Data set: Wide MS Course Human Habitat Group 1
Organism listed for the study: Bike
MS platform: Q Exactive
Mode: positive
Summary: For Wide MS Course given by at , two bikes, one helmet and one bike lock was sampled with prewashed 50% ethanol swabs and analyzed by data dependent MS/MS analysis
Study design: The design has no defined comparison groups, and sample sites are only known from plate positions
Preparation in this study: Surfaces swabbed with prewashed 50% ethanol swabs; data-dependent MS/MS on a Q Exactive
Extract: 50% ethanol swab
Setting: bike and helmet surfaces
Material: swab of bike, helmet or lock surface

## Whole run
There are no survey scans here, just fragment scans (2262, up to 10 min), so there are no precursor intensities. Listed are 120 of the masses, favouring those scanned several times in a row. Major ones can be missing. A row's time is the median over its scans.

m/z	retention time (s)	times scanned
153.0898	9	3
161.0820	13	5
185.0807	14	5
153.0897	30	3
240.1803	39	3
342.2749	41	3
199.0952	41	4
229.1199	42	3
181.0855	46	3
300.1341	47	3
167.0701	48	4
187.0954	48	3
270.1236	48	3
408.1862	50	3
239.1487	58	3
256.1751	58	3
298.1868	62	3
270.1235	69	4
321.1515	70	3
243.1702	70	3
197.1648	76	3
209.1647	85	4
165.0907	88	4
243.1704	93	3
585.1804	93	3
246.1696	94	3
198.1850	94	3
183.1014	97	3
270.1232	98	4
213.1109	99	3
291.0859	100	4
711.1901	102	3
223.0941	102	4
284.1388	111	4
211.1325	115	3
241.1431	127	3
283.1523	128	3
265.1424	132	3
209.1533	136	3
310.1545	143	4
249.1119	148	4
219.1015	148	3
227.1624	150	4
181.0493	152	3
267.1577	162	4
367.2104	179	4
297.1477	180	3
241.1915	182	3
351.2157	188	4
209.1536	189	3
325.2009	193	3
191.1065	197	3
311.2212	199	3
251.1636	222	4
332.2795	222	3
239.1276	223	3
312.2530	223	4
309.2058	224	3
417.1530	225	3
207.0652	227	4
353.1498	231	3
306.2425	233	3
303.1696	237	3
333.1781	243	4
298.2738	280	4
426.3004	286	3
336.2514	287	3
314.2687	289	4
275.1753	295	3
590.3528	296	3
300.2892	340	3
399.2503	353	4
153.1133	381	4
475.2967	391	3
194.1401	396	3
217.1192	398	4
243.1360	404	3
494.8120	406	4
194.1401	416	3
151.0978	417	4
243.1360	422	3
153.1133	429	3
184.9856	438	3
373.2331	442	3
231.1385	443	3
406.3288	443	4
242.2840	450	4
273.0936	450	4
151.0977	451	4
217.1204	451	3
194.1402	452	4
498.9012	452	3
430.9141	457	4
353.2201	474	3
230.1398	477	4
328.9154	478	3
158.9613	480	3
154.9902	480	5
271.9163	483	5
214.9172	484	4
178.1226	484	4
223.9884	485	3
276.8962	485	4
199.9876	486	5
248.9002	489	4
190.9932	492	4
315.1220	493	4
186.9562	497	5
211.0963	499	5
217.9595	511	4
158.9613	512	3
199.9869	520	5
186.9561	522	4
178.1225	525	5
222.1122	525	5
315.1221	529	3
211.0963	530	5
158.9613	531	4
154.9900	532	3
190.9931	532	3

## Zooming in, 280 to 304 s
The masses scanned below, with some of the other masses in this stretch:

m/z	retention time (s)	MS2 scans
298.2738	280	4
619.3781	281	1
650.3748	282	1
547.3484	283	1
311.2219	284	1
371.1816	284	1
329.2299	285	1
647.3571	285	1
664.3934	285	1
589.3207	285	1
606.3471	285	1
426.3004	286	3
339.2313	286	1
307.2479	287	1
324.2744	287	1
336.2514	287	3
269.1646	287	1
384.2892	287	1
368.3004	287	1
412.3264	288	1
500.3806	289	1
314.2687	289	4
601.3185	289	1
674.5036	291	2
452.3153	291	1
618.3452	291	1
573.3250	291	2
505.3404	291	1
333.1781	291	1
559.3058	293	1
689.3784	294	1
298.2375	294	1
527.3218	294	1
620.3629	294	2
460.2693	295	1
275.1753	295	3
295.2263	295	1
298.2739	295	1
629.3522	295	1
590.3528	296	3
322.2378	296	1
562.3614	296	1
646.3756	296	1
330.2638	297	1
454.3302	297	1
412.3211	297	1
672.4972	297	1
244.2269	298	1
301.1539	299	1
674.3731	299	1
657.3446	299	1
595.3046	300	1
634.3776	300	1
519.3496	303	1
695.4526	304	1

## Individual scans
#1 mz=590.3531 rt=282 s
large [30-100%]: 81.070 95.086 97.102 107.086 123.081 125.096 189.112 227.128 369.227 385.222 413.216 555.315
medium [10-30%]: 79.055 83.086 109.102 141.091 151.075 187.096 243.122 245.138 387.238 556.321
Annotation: Ion formula probably C29H52NO11+.
Peaks:
  m/z 79.055 C6H7+
  m/z 81.070 C6H9+
  m/z 83.086 C6H11+
  m/z 95.086 C7H11+
  m/z 97.102 C7H13+
  m/z 107.086 C8H11+
  m/z 109.102 C8H13+
  m/z 123.081 C8H11O+
  m/z 125.096 C8H13O+
  m/z 141.091 C8H13O2+
  m/z 151.075 C9H11O2+
  m/z 187.096 C9H15O4+
  m/z 189.112 C9H17O4+
  m/z 227.128 C12H19O4+
  m/z 243.122 C12H19O5+
  m/z 245.138 C12H21O5+
  m/z 369.227 C20H33O6+
  m/z 385.222 C20H33O7+
  m/z 387.238 C20H35O7+
  m/z 413.216 C21H33O8+
  m/z 555.315 C29H47O10+ (loss of H2O + NH3)

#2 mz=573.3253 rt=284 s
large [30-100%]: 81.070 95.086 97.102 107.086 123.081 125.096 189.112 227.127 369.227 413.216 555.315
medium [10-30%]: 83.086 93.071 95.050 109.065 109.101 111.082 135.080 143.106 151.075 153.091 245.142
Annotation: Ranked ion formulas (unconfirmed): C29H49O11+ 0.66. Under C29H49O11+: assigned ions: 555.315 C29H47O10+, 413.216 C21H33O8+, 369.227 C20H33O6+, 227.127 C12H19O4+, 189.112 C9H17O4+, 153.091 C9H13O2+, 151.075 C9H11O2+, 143.106 C8H15O2+, 135.080 C9H11O+, 125.096 C8H13O+, 123.081 C8H11O+, 109.101 C8H13+, 109.065 C7H9O+, 107.086 C8H11+, 97.102 C7H13+, 95.086 C7H11+, 95.050 C6H7O+, 83.086 C6H11+, 81.070 C6H9+. Losses from the precursor: H2O to 555.315.

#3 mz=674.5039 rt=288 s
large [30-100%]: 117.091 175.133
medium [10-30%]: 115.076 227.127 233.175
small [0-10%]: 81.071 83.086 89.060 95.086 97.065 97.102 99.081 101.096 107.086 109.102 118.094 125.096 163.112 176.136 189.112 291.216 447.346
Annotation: Tentatively PPG (11), CC(O)COC(C)COC(C)COC(C)COC(C)COC(C)COC(C)COC(C)COC(C)COC(C)COC(C)CO (C33H68O12, [M+NH4]+). Class: Organooxygen compounds.
Candidates for C33H68O12 [M+NH4]+, with the chance of each:
  PPG (11), CC(O)COC(C)COC(C)COC(C)COC(C)COC(C)COC(C)COC(C)COC(C)COC(C)COC(C)CO 51%
  something else 49%
Peaks:
  m/z 97.102 C7H13+
  m/z 99.081 C6H11O+
  m/z 101.096 C6H13O+
  m/z 107.086 C8H11+
  m/z 115.076 C6H11O2+
  m/z 117.091 C6H13O2+
  m/z 125.096 C8H13O+
  m/z 175.133 C9H19O3+
  m/z 189.112 C9H17O4+
  m/z 227.127 C12H19O4+
  m/z 233.175 C12H25O4+

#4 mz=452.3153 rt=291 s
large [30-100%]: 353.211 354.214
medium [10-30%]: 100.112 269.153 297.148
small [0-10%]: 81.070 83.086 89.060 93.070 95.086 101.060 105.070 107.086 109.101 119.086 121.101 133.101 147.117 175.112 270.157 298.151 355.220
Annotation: Small ions: 147.117 C11H15+, 133.101 C10H13+, 121.101 C9H13+, 101.060 C5H9O2+, 100.112 C6H14N+, 89.060 C4H9O2+.

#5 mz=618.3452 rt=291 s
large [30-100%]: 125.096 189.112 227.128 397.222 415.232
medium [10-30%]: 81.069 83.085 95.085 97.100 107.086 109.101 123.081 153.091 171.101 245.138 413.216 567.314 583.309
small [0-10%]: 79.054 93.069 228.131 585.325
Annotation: Ranked ion formulas (unconfirmed): C30H52NO12+ 0.14. Losses from the precursor: H2O + NH3 to 583.309. Small ions: 171.101 C9H15O3+, 125.096 C8H13O+, 123.081 C8H11O+, 109.101 C8H13+, 107.086 C8H11+, 97.100 C7H13+, 95.085 C7H11+, 93.069 C7H9+, 83.085 C6H11+, 81.069 C6H9+, 79.054 C6H7+.

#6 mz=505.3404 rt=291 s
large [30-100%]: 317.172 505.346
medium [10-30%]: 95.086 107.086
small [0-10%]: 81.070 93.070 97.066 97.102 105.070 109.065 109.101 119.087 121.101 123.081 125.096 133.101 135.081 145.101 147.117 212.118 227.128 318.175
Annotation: Small ions: 147.117 C11H15+, 145.101 C11H13+, 135.081 C9H11O+, 133.101 C10H13+, 125.096 C8H13O+, 123.081 C8H11O+, 121.101 C9H13+, 109.101 C8H13+, 109.065 C7H9O+, 107.086 C8H11+, 105.070 C8H9+, 97.102 C7H13+, 95.086 C7H11+, 93.070 C7H9+, 81.070 C6H9+.

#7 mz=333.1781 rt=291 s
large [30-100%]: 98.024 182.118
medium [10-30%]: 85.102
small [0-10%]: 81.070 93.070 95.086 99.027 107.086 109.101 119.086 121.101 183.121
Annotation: Small ions: 98.024 C4H4NO2+, 85.102 C6H13+.

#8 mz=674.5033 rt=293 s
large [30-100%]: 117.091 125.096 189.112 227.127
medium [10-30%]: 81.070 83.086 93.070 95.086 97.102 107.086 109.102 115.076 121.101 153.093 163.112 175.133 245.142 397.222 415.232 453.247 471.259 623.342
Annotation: Tentatively PPG (11), CC(O)COC(C)COC(C)COC(C)COC(C)COC(C)COC(C)COC(C)COC(C)COC(C)COC(C)CO or a related isomer (C33H68O12, [M+NH4]+). This scan alone may not settle the call.
Candidates for C33H68O12 [M+NH4]+, with the chance of each:
  PPG (11), CC(O)COC(C)COC(C)COC(C)COC(C)COC(C)COC(C)COC(C)COC(C)COC(C)COC(C)CO 32%
  something else 68%
Peaks:
  m/z 81.070 C6H9+
  m/z 83.086 C6H11+
  m/z 93.070 C7H9+
  m/z 95.086 C7H11+
  m/z 97.102 C7H13+
  m/z 107.086 C8H11+
  m/z 109.102 C8H13+
  m/z 115.076 C6H11O2+
  m/z 117.091 C6H13O2+
  m/z 121.101 C9H13+
  m/z 125.096 C8H13O+
  m/z 163.112 C11H15O+
  m/z 175.133 C9H19O3+
  m/z 189.112 C9H17O4+
  m/z 227.127 C12H19O4+
  m/z 245.142 C15H19NO2+•

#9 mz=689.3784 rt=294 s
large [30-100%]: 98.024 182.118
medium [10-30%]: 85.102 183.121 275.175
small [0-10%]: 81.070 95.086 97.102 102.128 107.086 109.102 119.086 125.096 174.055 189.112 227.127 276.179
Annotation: Small ions: 102.128 C6H16N+, 98.024 C4H4NO2+, 85.102 C6H13+.

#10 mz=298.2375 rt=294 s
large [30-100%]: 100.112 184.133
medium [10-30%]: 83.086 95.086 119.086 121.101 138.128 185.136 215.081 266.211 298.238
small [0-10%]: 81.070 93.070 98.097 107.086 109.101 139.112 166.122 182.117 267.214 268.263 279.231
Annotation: Likely formula C17H31NO3 ([M+H]+, ion C17H32NO3+). Class: Fatty Acyls.
Peaks:
  m/z 81.070 C6H9+
  m/z 83.086 C6H11+
  m/z 93.070 C7H9+
  m/z 95.086 C7H11+
  m/z 98.097 C6H12N+
  m/z 100.112 C6H14N+
  m/z 107.086 C8H11+
  m/z 109.101 C8H13+
  m/z 119.086 C9H11+
  m/z 121.101 C9H13+
  m/z 138.128 C9H16N+
  m/z 139.112 C9H15O+
  m/z 166.122 C10H16NO+
  m/z 182.117 C10H16NO2+
  m/z 184.133 C10H18NO2+
  m/z 266.211 C16H28NO2+ (loss of CH4O)
  m/z 298.238 precursor

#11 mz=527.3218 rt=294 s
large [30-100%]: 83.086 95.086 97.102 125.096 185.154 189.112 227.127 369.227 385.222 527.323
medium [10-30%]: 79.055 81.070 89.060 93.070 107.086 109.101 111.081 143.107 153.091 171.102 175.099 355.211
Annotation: Ranked ion formulas (unconfirmed): C28H47O9+ 0.81. Under C28H47O9+: fragments: 385.222 C20H33O7+, 369.227 C20H33O6+, 355.211 C19H31O6+, 227.127 C12H19O4+, 189.112 C9H17O4+, 185.154 C11H21O2+, 171.102 C9H15O3+, 153.091 C9H13O2+, 143.107 C8H15O2+, 125.096 C8H13O+, 111.081 C7H11O+, 109.101 C8H13+, 107.086 C8H11+, 97.102 C7H13+, 95.086 C7H11+, 93.070 C7H9+, 89.060 C4H9O2+, 83.086 C6H11+, 81.070 C6H9+, 79.055 C6H7+.

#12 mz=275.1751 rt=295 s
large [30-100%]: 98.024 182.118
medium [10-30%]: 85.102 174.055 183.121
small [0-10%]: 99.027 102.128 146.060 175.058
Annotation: Composition C16H23N2O2+; not identified further. Class: Benzene and substituted derivatives.
Peaks:
  m/z 85.102 C6H13+
  m/z 98.024 C4H4NO2+
  m/z 102.128 C6H16N+
  m/z 174.055 C10H8NO2+
  m/z 182.118 C10H16NO2+ (loss of C6H7N)

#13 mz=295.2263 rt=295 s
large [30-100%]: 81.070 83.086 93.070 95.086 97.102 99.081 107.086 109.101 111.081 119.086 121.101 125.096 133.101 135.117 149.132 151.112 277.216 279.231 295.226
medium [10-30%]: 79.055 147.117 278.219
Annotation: Composition C18H31O3+; not identified further.
Peaks:
  m/z 79.055 C6H7+
  m/z 81.070 C6H9+
  m/z 83.086 C6H11+
  m/z 93.070 C7H9+
  m/z 95.086 C7H11+
  m/z 97.102 C7H13+
  m/z 99.081 C6H11O+
  m/z 107.086 C8H11+
  m/z 109.101 C8H13+
  m/z 111.081 C7H11O+
  m/z 119.086 C9H11+
  m/z 121.101 C9H13+
  m/z 125.096 C8H13O+
  m/z 133.101 C10H13+
  m/z 135.117 C10H15+
  m/z 147.117 C11H15+
  m/z 149.132 C11H17+
  m/z 151.112 C10H15O+
  m/z 277.216 C18H29O2+ (loss of H2O)
  m/z 295.226 precursor

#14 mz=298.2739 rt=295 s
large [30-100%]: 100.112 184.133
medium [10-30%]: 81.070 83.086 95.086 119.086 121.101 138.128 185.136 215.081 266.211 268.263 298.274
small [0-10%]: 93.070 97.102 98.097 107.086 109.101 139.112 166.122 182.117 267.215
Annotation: Composition C18H36NO2+; not identified further.
Peaks:
  m/z 81.070 C6H9+
  m/z 83.086 C6H11+
  m/z 93.070 C7H9+
  m/z 95.086 C7H11+
  m/z 97.102 C7H13+
  m/z 107.086 C8H11+
  m/z 109.101 C8H13+
  m/z 119.086 C9H11+
  m/z 121.101 C9H13+
  m/z 139.112 C9H15O+
  m/z 184.133 C10H18NO2+
  m/z 268.263 C17H34NO+ (loss of CH2O)
  m/z 298.274 precursor

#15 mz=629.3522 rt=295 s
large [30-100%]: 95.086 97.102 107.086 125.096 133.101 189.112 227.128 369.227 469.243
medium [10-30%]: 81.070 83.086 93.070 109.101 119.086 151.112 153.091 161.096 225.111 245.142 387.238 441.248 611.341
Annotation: Ion formula probably C32H53O12+. This scan alone may not settle the call.
Peaks:
  m/z 81.070 C6H9+
  m/z 83.086 C6H11+
  m/z 93.070 C7H9+
  m/z 95.086 C7H11+
  m/z 97.102 C7H13+
  m/z 107.086 C8H11+
  m/z 109.101 C8H13+
  m/z 119.086 C9H11+
  m/z 125.096 C8H13O+
  m/z 133.101 C10H13+
  m/z 151.112 C10H15O+
  m/z 153.091 C9H13O2+
  m/z 161.096 C11H13O+
  m/z 189.112 C9H17O4+
  m/z 225.111 C12H17O4+
  m/z 227.128 C12H19O4+
  m/z 369.227 C20H33O6+
  m/z 387.238 C20H35O7+
  m/z 441.248 C23H37O8+
  m/z 469.243 C24H37O9+
  m/z 611.341 C32H51O11+ (loss of H2O)

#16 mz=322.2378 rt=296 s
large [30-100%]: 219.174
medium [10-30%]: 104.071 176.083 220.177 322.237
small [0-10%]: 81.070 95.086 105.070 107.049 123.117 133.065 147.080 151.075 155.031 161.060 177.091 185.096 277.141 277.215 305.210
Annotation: Composition C19H32NO3+; not identified further.
Candidates for C19H28O3 [M+NH4]+, with the chance of each:
  C=C(C)C(=O)OCc1cc(C(C)(C)C)c(O)c(C(C)(C)C)c1 19%
  something else 81%
Peaks:
  m/z 107.049 C7H7O+
  m/z 133.065 C9H9O+
  m/z 151.075 C9H11O2+
  m/z 176.083 C11H12O2+•
  m/z 177.091 C11H13O2+
  m/z 219.174 C15H23O+
  m/z 322.237 precursor

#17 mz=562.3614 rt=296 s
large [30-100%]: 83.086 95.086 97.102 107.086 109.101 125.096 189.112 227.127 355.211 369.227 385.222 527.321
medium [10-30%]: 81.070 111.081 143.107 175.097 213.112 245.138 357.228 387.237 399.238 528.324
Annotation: Ion formula probably C28H52NO10+.
Peaks:
  m/z 81.070 C6H9+
  m/z 83.086 C6H11+
  m/z 95.086 C7H11+
  m/z 97.102 C7H13+
  m/z 107.086 C8H11+
  m/z 109.101 C8H13+
  m/z 111.081 C7H11O+
  m/z 125.096 C8H13O+
  m/z 143.107 C8H15O2+
  m/z 175.097 C8H15O4+
  m/z 189.112 C9H17O4+
  m/z 213.112 C11H17O4+
  m/z 227.127 C12H19O4+
  m/z 245.138 C12H21O5+
  m/z 355.211 C19H31O6+
  m/z 357.228 C19H33O6+
  m/z 369.227 C20H33O6+
  m/z 385.222 C20H33O7+
  m/z 387.237 C20H35O7+
  m/z 399.238 C21H35O7+
  m/z 527.321 C28H47O9+ (loss of H2O + NH3)

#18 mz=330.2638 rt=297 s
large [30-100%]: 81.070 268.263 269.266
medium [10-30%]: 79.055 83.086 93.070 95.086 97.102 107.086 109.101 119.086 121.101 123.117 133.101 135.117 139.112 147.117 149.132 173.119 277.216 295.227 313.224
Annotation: Composition C18H36NO4+; not identified further.
Peaks:
  m/z 79.055 C6H7+
  m/z 81.070 C6H9+
  m/z 83.086 C6H11+
  m/z 93.070 C7H9+
  m/z 95.086 C7H11+
  m/z 97.102 C7H13+
  m/z 107.086 C8H11+
  m/z 109.101 C8H13+
  m/z 119.086 C9H11+
  m/z 121.101 C9H13+
  m/z 123.117 C9H15+
  m/z 133.101 C10H13+
  m/z 135.117 C10H15+
  m/z 139.112 C9H15O+
  m/z 147.117 C11H15+
  m/z 149.132 C11H17+
  m/z 173.119 C12H15N+•
  m/z 268.263 C17H34NO+ (loss of CH2O3)
  m/z 277.216 C18H29O2+ (loss of 2 H2O + NH3)
  m/z 295.227 C18H31O3+ (loss of H2O + NH3)

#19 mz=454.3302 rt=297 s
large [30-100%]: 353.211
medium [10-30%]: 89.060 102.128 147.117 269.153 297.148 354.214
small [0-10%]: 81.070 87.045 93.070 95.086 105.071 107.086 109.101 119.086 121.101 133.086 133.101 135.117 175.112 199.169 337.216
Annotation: Ion formula probably C29H44NO3+.
Peaks:
  m/z 81.070 C6H9+
  m/z 87.045 C4H7O2+
  m/z 93.070 C7H9+
  m/z 95.086 C7H11+
  m/z 107.086 C8H11+
  m/z 109.101 C8H13+
  m/z 119.086 C9H11+
  m/z 121.101 C9H13+
  m/z 133.101 C10H13+
  m/z 135.117 C10H15+
  m/z 147.117 C11H15+
  m/z 175.112 C12H15O+
  m/z 199.169 C12H23O2+
  m/z 269.153 C18H21O2+
  m/z 297.148 C19H21O3+
  m/z 337.216 C23H29O2+
  m/z 353.211 C23H29O3+

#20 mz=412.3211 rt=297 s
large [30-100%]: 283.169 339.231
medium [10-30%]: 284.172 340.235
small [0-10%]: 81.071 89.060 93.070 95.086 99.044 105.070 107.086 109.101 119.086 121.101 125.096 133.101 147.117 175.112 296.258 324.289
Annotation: Likely formula C27H38O2 ([M+NH4]+, ion C27H42NO2+).
Peaks:
  m/z 121.101 C9H13+
  m/z 133.101 C10H13+
  m/z 147.117 C11H15+
  m/z 175.112 C12H15O+
  m/z 283.169 C19H23O2+
  m/z 339.231 C23H31O2+ (loss of C4H11N)

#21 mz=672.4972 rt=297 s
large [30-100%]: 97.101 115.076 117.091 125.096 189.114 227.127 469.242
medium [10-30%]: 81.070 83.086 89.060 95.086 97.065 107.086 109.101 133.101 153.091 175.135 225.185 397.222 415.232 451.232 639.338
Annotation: Ranked ion formulas (unconfirmed): C37H71NO7P+ 0.56; C44H66NO4+ 0.24. Top candidate: [M+H]+ of C37H70NO7P. Under C37H71NO7P+: fragment formulas: 227.127 C12H19O4+, 225.185 C14H25O2+, 153.091 C9H13O2+, 133.101 C10H13+, 125.096 C8H13O+, 117.091 C6H13O2+, 115.076 C6H11O2+, 109.101 C8H13+, 107.086 C8H11+, 97.101 C7H13+, 97.065 C6H9O+, 95.086 C7H11+, 83.086 C6H11+, 81.070 C6H9+.

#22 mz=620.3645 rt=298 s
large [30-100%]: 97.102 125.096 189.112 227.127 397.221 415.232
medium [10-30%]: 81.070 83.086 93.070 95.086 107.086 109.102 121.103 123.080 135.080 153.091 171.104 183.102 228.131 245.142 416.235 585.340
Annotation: Ion formula probably C30H54NO12+.
Peaks:
  m/z 81.070 C6H9+
  m/z 83.086 C6H11+
  m/z 93.070 C7H9+
  m/z 95.086 C7H11+
  m/z 97.102 C7H13+
  m/z 107.086 C8H11+
  m/z 109.102 C8H13+
  m/z 123.080 C8H11O+
  m/z 125.096 C8H13O+
  m/z 135.080 C9H11O+
  m/z 153.091 C9H13O2+
  m/z 171.104 C12H13N+•
  m/z 183.102 C10H15O3+
  m/z 189.112 C9H17O4+
  m/z 227.127 C12H19O4+
  m/z 245.142 C15H19NO2+•
  m/z 397.221 C21H33O7+
  m/z 415.232 C21H35O8+

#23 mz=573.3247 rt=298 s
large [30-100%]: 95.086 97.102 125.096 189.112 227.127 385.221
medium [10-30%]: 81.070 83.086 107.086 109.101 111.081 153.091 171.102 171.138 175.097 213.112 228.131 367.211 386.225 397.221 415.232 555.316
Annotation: Ranked ion formulas (unconfirmed): C29H49O11+ 0.45; C27H50NaO11+ 0.10. Losses from the precursor: H2O to 555.316. Small ions: 171.102 C9H15O3+, 125.096 C8H13O+, 111.081 C7H11O+, 109.101 C8H13+, 107.086 C8H11+, 97.102 C7H13+, 95.086 C7H11+, 83.086 C6H11+, 81.070 C6H9+.

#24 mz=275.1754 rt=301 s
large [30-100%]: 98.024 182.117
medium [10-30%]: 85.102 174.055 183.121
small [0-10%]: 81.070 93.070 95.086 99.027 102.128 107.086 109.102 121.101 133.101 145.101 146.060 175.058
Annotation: Likely formula C16H22N2O2 ([M+H]+, ion C16H23N2O2+). Class: Benzene and substituted derivatives.
Peaks:
  m/z 85.102 C6H13+
  m/z 98.024 C4H4NO2+
  m/z 102.128 C6H16N+
  m/z 146.060 C9H8NO+
  m/z 174.055 C10H8NO2+
  m/z 182.117 C10H16NO2+ (loss of C6H7N)

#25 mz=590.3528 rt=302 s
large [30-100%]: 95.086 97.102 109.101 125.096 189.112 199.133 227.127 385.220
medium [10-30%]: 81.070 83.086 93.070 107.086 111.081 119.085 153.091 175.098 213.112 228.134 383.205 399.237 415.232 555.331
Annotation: Ion formula probably C29H52NO11+. This scan alone may not settle the call.
Peaks:
  m/z 81.070 C6H9+
  m/z 83.086 C6H11+
  m/z 93.070 C7H9+
  m/z 95.086 C7H11+
  m/z 97.102 C7H13+
  m/z 107.086 C8H11+
  m/z 109.101 C8H13+
  m/z 111.081 C7H11O+
  m/z 119.085 C9H11+
  m/z 125.096 C8H13O+
  m/z 153.091 C9H13O2+
  m/z 175.098 C11H13NO+•
  m/z 189.112 C9H17O4+
  m/z 199.133 C11H19O3+
  m/z 213.112 C11H17O4+
  m/z 227.127 C12H19O4+
  m/z 383.205 C20H31O7+
  m/z 385.220 C20H33O7+
  m/z 399.237 C21H35O7+
  m/z 415.232 C21H35O8+

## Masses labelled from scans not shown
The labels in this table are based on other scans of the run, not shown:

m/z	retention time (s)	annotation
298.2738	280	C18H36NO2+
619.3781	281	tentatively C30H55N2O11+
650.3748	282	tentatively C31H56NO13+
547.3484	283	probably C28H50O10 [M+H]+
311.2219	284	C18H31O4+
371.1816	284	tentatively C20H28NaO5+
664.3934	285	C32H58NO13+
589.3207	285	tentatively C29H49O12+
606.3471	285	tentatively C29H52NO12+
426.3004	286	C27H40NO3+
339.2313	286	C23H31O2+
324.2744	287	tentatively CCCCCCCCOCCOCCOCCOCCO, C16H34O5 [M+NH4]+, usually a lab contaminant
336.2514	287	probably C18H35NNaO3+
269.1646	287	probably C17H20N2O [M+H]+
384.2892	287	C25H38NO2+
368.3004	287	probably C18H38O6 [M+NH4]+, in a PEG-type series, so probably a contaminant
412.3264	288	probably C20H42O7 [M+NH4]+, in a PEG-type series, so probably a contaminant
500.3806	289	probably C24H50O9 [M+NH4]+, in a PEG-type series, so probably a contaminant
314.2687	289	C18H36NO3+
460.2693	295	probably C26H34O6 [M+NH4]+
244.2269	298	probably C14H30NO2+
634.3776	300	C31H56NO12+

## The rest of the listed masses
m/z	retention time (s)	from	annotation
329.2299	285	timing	probably [M+Na]+ of the molecule that gives 324.2744 (tentatively CCCCCCCCOCCOCCOCCOCCO), usually a lab contaminant
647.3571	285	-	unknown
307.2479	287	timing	probably [M+H]+ of the molecule that gives 324.2744 (tentatively CCCCCCCCOCCOCCOCCOCCO), usually a lab contaminant
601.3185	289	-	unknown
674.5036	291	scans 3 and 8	tentatively PPG (11), C33H68O12 [M+NH4]+, usually a lab contaminant
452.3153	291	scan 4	unknown
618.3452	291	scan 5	unknown
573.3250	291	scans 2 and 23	unknown
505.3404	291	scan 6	unknown
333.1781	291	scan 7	unknown
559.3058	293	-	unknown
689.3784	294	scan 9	unknown
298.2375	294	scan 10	probably C17H31NO3 [M+H]+
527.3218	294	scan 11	unknown
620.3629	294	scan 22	tentatively C30H54NO12+
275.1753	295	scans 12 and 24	probably C16H22N2O2 [M+H]+
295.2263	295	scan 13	C18H31O3+
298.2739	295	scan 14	C18H36NO2+
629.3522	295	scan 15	tentatively C32H53O12+
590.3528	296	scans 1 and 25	tentatively C29H52NO11+
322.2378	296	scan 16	C19H32NO3+
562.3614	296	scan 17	tentatively C28H52NO10+
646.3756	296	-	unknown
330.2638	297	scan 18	C18H36NO4+
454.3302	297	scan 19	tentatively C29H44NO3+
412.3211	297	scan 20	probably C27H38O2 [M+NH4]+
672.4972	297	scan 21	unknown
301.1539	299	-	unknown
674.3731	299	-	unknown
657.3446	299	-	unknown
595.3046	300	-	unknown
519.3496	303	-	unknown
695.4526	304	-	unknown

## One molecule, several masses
- At 287 s, 3 masses probably come from one molecule, tentatively CCCCCCCCOCCOCCOCCOCCO (C16H34O5), usually a lab contaminant: 324.2744 [M+NH4]+, 307.2479 [M+H]+ and 329.2299 [M+Na]+.